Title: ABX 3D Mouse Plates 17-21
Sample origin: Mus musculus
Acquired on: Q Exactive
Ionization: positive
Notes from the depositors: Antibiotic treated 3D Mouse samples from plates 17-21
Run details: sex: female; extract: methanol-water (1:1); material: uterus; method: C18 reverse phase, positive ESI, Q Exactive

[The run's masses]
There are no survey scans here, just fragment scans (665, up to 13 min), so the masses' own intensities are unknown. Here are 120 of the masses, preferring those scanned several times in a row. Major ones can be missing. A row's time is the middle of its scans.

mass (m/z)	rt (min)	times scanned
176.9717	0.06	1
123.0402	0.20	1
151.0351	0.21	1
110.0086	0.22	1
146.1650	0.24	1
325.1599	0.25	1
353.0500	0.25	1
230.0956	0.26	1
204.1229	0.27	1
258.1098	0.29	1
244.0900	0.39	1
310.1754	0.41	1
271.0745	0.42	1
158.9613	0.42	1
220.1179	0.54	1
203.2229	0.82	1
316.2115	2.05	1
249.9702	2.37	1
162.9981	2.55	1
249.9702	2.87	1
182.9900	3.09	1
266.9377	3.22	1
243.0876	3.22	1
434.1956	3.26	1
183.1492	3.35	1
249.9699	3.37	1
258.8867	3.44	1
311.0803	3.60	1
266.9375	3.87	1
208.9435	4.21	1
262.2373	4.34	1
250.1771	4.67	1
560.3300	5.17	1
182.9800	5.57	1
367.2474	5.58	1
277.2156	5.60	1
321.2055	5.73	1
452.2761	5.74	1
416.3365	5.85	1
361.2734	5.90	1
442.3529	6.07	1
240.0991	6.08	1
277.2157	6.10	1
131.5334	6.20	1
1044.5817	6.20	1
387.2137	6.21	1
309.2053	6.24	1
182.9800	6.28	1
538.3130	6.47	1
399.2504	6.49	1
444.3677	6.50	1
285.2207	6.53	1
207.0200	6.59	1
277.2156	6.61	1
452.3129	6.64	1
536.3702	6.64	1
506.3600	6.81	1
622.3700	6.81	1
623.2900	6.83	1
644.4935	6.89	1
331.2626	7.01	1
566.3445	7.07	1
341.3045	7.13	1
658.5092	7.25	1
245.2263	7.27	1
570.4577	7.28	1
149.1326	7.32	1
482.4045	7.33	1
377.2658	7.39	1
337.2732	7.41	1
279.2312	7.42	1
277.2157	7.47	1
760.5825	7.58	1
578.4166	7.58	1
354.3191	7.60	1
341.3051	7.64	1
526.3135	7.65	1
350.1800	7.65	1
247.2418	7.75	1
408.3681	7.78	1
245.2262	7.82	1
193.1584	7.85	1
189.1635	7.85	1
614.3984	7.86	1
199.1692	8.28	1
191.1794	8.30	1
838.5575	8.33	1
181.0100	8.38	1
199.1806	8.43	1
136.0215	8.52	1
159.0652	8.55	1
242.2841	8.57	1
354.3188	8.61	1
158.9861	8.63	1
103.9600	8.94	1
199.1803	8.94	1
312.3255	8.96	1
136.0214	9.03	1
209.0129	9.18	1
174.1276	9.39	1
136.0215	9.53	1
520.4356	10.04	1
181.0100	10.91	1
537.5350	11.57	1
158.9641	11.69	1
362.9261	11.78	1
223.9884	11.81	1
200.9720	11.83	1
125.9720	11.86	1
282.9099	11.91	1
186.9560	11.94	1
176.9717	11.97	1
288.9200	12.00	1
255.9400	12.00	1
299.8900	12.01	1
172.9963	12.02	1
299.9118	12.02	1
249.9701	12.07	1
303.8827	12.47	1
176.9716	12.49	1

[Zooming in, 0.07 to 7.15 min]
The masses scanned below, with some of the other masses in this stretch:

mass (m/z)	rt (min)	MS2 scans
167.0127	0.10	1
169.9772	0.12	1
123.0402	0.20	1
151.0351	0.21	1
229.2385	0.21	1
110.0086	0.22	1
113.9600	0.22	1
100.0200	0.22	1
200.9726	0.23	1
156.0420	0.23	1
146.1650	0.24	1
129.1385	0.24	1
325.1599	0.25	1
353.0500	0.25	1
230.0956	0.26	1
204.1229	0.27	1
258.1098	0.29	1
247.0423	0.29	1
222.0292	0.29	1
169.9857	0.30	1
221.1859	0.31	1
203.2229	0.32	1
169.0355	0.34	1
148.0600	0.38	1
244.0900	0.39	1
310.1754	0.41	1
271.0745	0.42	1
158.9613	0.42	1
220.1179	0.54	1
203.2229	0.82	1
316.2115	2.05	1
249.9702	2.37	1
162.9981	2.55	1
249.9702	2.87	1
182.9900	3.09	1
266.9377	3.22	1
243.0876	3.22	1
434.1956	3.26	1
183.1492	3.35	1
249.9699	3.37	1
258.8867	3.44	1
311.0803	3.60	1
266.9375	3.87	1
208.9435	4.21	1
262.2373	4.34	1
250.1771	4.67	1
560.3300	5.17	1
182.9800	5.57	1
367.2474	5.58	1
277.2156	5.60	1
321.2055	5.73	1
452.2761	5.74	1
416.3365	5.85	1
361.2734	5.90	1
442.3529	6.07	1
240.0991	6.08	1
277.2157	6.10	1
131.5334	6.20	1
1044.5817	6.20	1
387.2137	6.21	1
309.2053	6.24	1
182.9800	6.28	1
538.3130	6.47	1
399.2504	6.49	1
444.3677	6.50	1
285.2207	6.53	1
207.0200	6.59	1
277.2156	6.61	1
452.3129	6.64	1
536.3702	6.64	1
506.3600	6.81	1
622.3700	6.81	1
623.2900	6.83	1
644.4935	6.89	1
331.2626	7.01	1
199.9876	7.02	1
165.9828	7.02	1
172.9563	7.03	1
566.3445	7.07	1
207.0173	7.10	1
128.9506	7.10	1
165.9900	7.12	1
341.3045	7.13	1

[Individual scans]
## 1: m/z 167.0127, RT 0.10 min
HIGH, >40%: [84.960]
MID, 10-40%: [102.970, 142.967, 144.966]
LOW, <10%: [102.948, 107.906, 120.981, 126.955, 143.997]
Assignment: Reads as inorganic or metal-containing ion.

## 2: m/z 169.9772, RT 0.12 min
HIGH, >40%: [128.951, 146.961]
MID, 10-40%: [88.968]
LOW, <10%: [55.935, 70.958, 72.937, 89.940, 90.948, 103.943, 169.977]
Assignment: Reads as inorganic or metal-containing ion.

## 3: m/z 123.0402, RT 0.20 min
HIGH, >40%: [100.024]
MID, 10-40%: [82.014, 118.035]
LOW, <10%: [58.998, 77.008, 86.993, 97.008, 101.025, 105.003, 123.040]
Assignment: Probably not a sample metabolite as such: magnesium adduct ion, MgC4H7N2O+.

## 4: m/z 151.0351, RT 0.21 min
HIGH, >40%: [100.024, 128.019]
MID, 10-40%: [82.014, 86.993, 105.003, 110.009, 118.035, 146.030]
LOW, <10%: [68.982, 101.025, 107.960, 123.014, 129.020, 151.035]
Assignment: Probably not a sample metabolite as such: magnesium adduct ion, MgC5H7N2O2+.

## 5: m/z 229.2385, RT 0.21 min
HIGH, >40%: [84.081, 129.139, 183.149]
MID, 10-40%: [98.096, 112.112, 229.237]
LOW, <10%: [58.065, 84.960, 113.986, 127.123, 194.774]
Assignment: C12H29N4+; most likely C12H28N4 as [M+H]+. No structure assigned.
Annotated peaks: 58.065: C3H8N+ (C9H21N3 lost); 84.081: C5H10N+ (C7H19N3 lost); 98.096: C6H12N+ (C6H17N3 lost); 112.112: C7H14N+ (C5H15N3 lost); 127.123: C7H15N2+ (C5H14N2 lost); 129.139: C7H17N2+ (C5H12N2 lost); 229.237: precursor
Ranked candidates for C12H28N4 [M+H]+: CC=NCCCNCCCCNCCCN (0.48); something else (0.52)

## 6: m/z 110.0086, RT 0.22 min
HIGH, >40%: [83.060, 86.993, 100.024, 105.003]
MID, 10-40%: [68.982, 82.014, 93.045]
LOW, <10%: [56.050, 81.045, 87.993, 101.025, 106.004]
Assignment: Probably not a sample metabolite as such: magnesium adduct ion, MgC3H4NO2+.

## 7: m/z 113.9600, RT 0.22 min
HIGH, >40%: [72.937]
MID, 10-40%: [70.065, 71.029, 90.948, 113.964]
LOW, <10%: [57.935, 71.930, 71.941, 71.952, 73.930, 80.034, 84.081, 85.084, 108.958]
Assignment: Reads as inorganic or metal-containing ion.

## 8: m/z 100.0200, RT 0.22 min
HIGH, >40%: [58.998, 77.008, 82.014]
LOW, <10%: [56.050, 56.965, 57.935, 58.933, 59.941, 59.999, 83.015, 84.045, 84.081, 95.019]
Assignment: No formula scored well. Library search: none.

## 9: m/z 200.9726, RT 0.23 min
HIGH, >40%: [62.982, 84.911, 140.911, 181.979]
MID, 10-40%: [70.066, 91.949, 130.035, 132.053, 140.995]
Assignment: Reads as inorganic or metal-containing ion.

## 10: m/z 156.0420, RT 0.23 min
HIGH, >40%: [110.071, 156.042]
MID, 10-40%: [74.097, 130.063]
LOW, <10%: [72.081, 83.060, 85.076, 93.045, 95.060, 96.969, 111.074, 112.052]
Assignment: Reads as inorganic or metal-containing ion. This scan alone may not settle the call.

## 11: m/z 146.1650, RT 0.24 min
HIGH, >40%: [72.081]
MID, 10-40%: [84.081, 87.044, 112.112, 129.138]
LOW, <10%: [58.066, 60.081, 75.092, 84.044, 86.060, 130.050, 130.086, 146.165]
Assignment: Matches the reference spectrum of spermidine. Formula C7H19N3, ion [M+H]+, structure NCCCCNCCCN.
Annotated peaks: 58.066: C3H8N+ (C4H12N2 lost); 72.081: C4H10N+ from *CCCCN; 75.092: C3H11N2+ (C4H9N lost); 129.138: C7H17N2+ (NH3 lost); 146.165: precursor

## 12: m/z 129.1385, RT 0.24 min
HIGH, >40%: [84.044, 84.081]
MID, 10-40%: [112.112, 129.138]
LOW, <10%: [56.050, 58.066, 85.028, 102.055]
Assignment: Comes out with scan 11, and together they fit one molecule, C7H19N3, as [M+H]+ there and [M+H-NH3]+ here. The ion is then C7H17N2+.

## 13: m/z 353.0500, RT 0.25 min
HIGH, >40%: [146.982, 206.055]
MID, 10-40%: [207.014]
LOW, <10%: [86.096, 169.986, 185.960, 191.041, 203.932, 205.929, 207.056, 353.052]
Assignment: Small ions: 86.096 C5H12N+. Tentative formulas, best first: C12H15N2NaO7P+ 0.23. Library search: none.

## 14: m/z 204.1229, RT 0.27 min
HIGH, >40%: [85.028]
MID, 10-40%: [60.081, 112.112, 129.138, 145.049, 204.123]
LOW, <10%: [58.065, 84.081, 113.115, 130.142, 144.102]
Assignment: Tentatively Acetylcarnitine, CC(=O)OC(CC(=O)O)C[N+](C)(C)C or a related isomer (C9H18NO4, [M]+).
Annotated peaks: 60.081: C3H10N+ (C6H8O4 lost); 85.028: C4H5O2+ (C5H13NO2 lost); 112.112: C7H14N+ (C2H4O4 lost); 145.049: C6H9O4+ (C3H9N lost); 204.123: precursor

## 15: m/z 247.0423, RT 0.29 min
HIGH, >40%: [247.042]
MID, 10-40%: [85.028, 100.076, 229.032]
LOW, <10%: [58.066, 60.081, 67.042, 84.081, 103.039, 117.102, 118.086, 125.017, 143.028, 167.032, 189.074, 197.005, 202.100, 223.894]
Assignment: C7H12NaO8+; most likely C7H12O8 as [M+Na]+. No structure assigned.

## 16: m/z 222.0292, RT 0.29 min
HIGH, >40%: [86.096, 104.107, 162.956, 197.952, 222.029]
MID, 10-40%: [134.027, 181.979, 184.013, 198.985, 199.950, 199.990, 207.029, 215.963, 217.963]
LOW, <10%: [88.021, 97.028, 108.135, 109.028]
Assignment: Tentatively Phosphocholine, C[N+](C)(C)CCOP(=O)([O-])O (C5H14NO4P, [M+K]+).

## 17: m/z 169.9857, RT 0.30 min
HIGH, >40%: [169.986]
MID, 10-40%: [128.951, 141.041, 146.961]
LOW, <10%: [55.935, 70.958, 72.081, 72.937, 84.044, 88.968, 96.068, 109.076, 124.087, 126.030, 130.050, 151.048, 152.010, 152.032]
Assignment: Reads as inorganic or metal-containing ion. This scan alone may not settle the call.

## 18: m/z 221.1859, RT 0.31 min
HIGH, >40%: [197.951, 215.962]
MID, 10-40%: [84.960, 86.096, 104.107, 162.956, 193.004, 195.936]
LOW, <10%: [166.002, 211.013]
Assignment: Small ions: 104.107 C5H14NO+, 86.096 C5H12N+. Possible markers: 86.096 (leucine or isoleucine immonium). No formula scored well. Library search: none.

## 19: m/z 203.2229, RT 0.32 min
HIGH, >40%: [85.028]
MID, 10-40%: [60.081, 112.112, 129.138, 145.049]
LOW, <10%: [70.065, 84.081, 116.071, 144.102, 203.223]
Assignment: The ion is C10H27N4+. Much of the strong signal is not assigned to this ion.

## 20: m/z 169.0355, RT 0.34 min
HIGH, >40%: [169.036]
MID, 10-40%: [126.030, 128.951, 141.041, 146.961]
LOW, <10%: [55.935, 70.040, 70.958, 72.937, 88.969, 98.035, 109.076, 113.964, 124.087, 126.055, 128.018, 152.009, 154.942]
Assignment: Likely Uric acid, O=c1[nH]c(=O)c2[nH]c(O)nc2[nH]1 (C5H4N4O3, [M+H]+).
Annotated peaks: 98.035: C3H4N3O+ (C2HNO2 lost); 126.030: C4H4N3O2+ (HNCO lost); 141.041: C4H5N4O2+ (CO lost); 169.036: precursor
Ranked candidates for C5H4N4O3 [M+H]+: Uric acid, O=c1[nH]c(=O)c2[nH]c(O)nc2[nH]1 (0.88); 2,4-dihydro-1H-pyrazolo[4,3-d]pyrimidine-3,5,7-trione, O=c1[nH]c(=O)c2[nH][nH]c(=O)c2[nH]1 (0.03); something else (0.09)

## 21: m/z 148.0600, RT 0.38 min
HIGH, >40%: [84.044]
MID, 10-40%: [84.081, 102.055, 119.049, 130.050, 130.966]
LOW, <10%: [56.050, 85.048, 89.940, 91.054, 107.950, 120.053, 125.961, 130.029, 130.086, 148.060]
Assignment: Likely glutamic acid, NC(CCC(=O)O)C(=O)O (C5H9NO4, [M+H]+). This scan alone may not settle the call.
Annotated peaks: 84.044: C4H6NO+ (CH2O2 + H2O lost); 102.055: C4H8NO2+ (CH2O2 lost); 130.050: C5H8NO3+ (H2O lost); 148.060: precursor
Ranked candidates for C5H9NO4 [M+H]+: glutamic acid, NC(CCC(=O)O)C(=O)O (0.84); something else (0.16)

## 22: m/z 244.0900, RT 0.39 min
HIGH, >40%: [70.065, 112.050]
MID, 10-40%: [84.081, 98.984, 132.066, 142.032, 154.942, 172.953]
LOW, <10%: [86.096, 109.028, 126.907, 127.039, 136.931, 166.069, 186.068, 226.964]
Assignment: Best ion formula, uncertain: C7H15N3NaO5+. Another ion of the same compound would help confirm this.
Annotated peaks: 70.065: C4H8N+ (C3H7N2NaO5 lost); 84.081: C5H10N+ (C2H5N2NaO5 lost); 86.096: C5H12N+ (C2H3N2NaO5 lost); 109.028: C6H5O2+; 112.050: C4H6N3O+; 127.039: C6H7O3+; 132.066: C5H10NO3+ (C2H5N2NaO2 lost)

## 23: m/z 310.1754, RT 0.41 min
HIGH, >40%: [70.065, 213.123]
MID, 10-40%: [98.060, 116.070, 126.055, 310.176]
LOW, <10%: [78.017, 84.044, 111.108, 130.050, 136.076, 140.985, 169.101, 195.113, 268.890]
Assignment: Likely Pro-Pro-Pro, O=C(O)C1CCCN1C(=O)C1CCCN1C(=O)C1CCCN1 or a close isomer (C15H23N3O4, [M+H]+).
Annotated peaks: 70.065: C4H8N+; 98.060: C5H8NO+; 116.070: C5H10NO2+ (C10H14N2O2 lost); 126.055: C6H8NO2+ (C9H16N2O2 lost); 130.050: C5H8NO3+ (C10H16N2O lost); 136.076: C8H10NO+ (C7H14N2O3 lost); 195.113: C10H15N2O2+ (C5H9NO2 lost); 213.123: C10H17N2O3+ (C5H7NO lost); 310.176: precursor

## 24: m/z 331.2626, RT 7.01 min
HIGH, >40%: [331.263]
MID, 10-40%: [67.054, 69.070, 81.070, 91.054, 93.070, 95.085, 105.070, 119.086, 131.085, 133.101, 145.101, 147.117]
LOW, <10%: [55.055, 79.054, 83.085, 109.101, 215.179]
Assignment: C22H35O2+; most likely C22H34O2 as [M+H]+. No structure assigned.
Annotated peaks: 55.055: C4H7+; 67.054: C5H7+; 69.070: C5H9+; 79.054: C6H7+; 81.070: C6H9+; 83.085: C6H11+; 91.054: C7H7+; 93.070: C7H9+; 95.085: C7H11+; 105.070: C8H9+; 109.101: C8H13+; 119.086: C9H11+; 131.085: C10H11+; 133.101: C10H13+ (C12H22O2 lost); 145.101: C11H13+ (C11H22O2 lost); 147.117: C11H15+ (C11H20O2 lost); 215.179: C16H23+ (C6H12O2 lost); 331.263: precursor

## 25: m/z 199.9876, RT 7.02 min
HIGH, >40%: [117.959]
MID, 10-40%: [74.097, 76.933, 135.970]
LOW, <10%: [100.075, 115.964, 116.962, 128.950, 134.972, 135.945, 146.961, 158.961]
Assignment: Reads as inorganic or metal-containing ion.

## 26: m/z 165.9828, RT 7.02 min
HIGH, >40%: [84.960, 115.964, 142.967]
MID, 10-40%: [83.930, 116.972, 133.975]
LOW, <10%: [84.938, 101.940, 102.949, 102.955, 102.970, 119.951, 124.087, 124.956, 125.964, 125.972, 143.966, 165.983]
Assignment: Reads as inorganic or metal-containing ion.

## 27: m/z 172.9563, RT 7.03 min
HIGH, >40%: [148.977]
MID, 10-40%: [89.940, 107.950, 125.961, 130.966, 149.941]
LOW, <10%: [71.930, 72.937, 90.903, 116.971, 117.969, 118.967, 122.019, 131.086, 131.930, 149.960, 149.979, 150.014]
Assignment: Reads as inorganic or metal-containing ion.

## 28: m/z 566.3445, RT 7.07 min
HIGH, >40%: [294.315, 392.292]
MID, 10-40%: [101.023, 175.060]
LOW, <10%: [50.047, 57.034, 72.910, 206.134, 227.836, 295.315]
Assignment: Tentatively the lipid PE 22:1;O (C27H52NO9P, [M+H]+). This scan alone may not settle the call.
Annotated peaks: 57.034: C3H5O+; 101.023: C4H5O3+; 175.060: C7H11O5+; 294.315: C20H40N+; 392.292: C20H43NO4P+ (C7H10O5 lost)

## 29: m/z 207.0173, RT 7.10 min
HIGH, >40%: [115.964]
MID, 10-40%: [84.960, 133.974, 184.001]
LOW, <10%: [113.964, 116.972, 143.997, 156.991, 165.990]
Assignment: Reads as inorganic or metal-containing ion.

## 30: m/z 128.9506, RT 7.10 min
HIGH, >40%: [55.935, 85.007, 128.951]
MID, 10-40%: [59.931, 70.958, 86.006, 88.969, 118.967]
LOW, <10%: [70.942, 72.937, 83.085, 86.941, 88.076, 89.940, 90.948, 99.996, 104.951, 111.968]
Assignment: Reads as inorganic or metal-containing ion.

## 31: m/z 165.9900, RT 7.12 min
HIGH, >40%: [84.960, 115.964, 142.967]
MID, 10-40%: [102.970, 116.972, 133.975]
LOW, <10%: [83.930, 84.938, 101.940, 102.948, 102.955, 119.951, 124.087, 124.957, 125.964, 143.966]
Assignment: Reads as inorganic or metal-containing ion.

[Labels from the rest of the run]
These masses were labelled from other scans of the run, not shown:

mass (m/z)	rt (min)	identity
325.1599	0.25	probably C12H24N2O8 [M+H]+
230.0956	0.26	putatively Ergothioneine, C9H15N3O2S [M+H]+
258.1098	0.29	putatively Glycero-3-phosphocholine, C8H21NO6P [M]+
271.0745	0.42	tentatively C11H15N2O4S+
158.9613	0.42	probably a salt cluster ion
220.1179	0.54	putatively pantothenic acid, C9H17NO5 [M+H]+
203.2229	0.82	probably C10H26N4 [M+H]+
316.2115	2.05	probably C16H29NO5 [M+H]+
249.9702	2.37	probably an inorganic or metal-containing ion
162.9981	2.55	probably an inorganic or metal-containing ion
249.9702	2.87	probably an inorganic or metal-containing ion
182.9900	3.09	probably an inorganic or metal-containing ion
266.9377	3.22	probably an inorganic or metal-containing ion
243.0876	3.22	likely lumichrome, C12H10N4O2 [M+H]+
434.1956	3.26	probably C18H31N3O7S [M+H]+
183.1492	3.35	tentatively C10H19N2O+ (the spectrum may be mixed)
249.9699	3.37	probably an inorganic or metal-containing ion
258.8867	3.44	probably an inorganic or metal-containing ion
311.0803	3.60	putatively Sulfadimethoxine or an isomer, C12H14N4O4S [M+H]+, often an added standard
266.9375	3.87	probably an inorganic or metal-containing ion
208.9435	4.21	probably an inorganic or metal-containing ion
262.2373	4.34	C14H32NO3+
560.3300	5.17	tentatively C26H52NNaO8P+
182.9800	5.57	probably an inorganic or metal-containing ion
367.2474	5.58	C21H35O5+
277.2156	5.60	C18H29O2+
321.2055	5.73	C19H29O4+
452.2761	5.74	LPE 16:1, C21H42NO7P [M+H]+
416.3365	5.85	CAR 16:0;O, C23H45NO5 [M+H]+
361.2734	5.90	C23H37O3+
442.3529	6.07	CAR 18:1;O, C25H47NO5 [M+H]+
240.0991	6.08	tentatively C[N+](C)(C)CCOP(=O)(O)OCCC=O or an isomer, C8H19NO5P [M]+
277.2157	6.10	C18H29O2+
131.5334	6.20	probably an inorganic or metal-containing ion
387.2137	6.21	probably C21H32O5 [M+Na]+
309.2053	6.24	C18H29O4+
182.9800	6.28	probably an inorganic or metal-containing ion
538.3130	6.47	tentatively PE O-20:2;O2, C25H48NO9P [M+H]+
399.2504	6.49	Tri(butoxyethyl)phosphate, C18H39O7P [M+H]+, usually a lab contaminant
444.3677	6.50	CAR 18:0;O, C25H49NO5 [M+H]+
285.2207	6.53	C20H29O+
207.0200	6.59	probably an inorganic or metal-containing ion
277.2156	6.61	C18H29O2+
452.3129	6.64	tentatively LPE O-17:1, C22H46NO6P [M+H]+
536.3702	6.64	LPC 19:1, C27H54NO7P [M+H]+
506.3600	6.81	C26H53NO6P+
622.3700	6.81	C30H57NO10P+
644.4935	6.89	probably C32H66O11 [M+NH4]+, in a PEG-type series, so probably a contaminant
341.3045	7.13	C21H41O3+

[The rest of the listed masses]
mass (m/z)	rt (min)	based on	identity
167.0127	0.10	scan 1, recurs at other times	probably an inorganic or metal-containing ion (perhaps background, or a peak's tail)
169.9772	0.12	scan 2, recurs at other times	probably an inorganic or metal-containing ion (perhaps background, or a peak's tail)
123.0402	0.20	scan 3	probably a magnesium adduct ion
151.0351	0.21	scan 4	probably a magnesium adduct ion
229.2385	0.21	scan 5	probably C12H28N4 [M+H]+
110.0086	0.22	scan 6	probably a magnesium adduct ion
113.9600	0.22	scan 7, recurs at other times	probably an inorganic or metal-containing ion (perhaps background, or a peak's tail)
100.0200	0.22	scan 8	no label
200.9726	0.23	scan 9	probably an inorganic or metal-containing ion
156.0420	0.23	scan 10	probably an inorganic or metal-containing ion
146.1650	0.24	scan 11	putatively spermidine, C7H19N3 [M+H]+
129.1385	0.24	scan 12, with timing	probably [M+H-NH3]+ of the molecule that gives 146.1650 (putatively spermidine)
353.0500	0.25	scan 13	no label
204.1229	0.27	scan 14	tentatively Acetylcarnitine or an isomer, C9H18NO4 [M]+
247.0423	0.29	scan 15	probably C7H12O8 [M+Na]+
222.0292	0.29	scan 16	tentatively Phosphocholine, C5H14NO4P [M+K]+
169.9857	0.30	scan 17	probably an inorganic or metal-containing ion
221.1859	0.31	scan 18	no label
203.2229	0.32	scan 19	probably C10H27N4+ (the spectrum may be mixed)
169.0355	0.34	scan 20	likely Uric acid, C5H4N4O3 [M+H]+
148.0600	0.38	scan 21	likely glutamic acid, C5H9NO4 [M+H]+
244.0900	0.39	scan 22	tentatively C7H15N3NaO5+
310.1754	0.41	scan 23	likely Pro-Pro-Pro or an isomer, C15H23N3O4 [M+H]+
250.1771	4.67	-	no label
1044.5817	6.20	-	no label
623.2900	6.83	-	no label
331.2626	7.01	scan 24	probably C22H34O2 [M+H]+
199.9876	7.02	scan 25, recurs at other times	probably an inorganic or metal-containing ion (perhaps background, or a peak's tail)
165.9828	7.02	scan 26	probably an inorganic or metal-containing ion
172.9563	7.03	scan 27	probably an inorganic or metal-containing ion
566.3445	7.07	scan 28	tentatively PE 22:1;O, C27H52NO9P [M+H]+
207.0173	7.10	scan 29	probably an inorganic or metal-containing ion
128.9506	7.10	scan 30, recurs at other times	probably an inorganic or metal-containing ion (perhaps background, or a peak's tail)
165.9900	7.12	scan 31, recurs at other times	probably an inorganic or metal-containing ion (perhaps background, or a peak's tail)

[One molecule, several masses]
- At 0.24 min, 2 masses probably come from one molecule, putatively spermidine (C7H19N3): 146.1650 [M+H]+ and 129.1385 [M+H-NH3]+.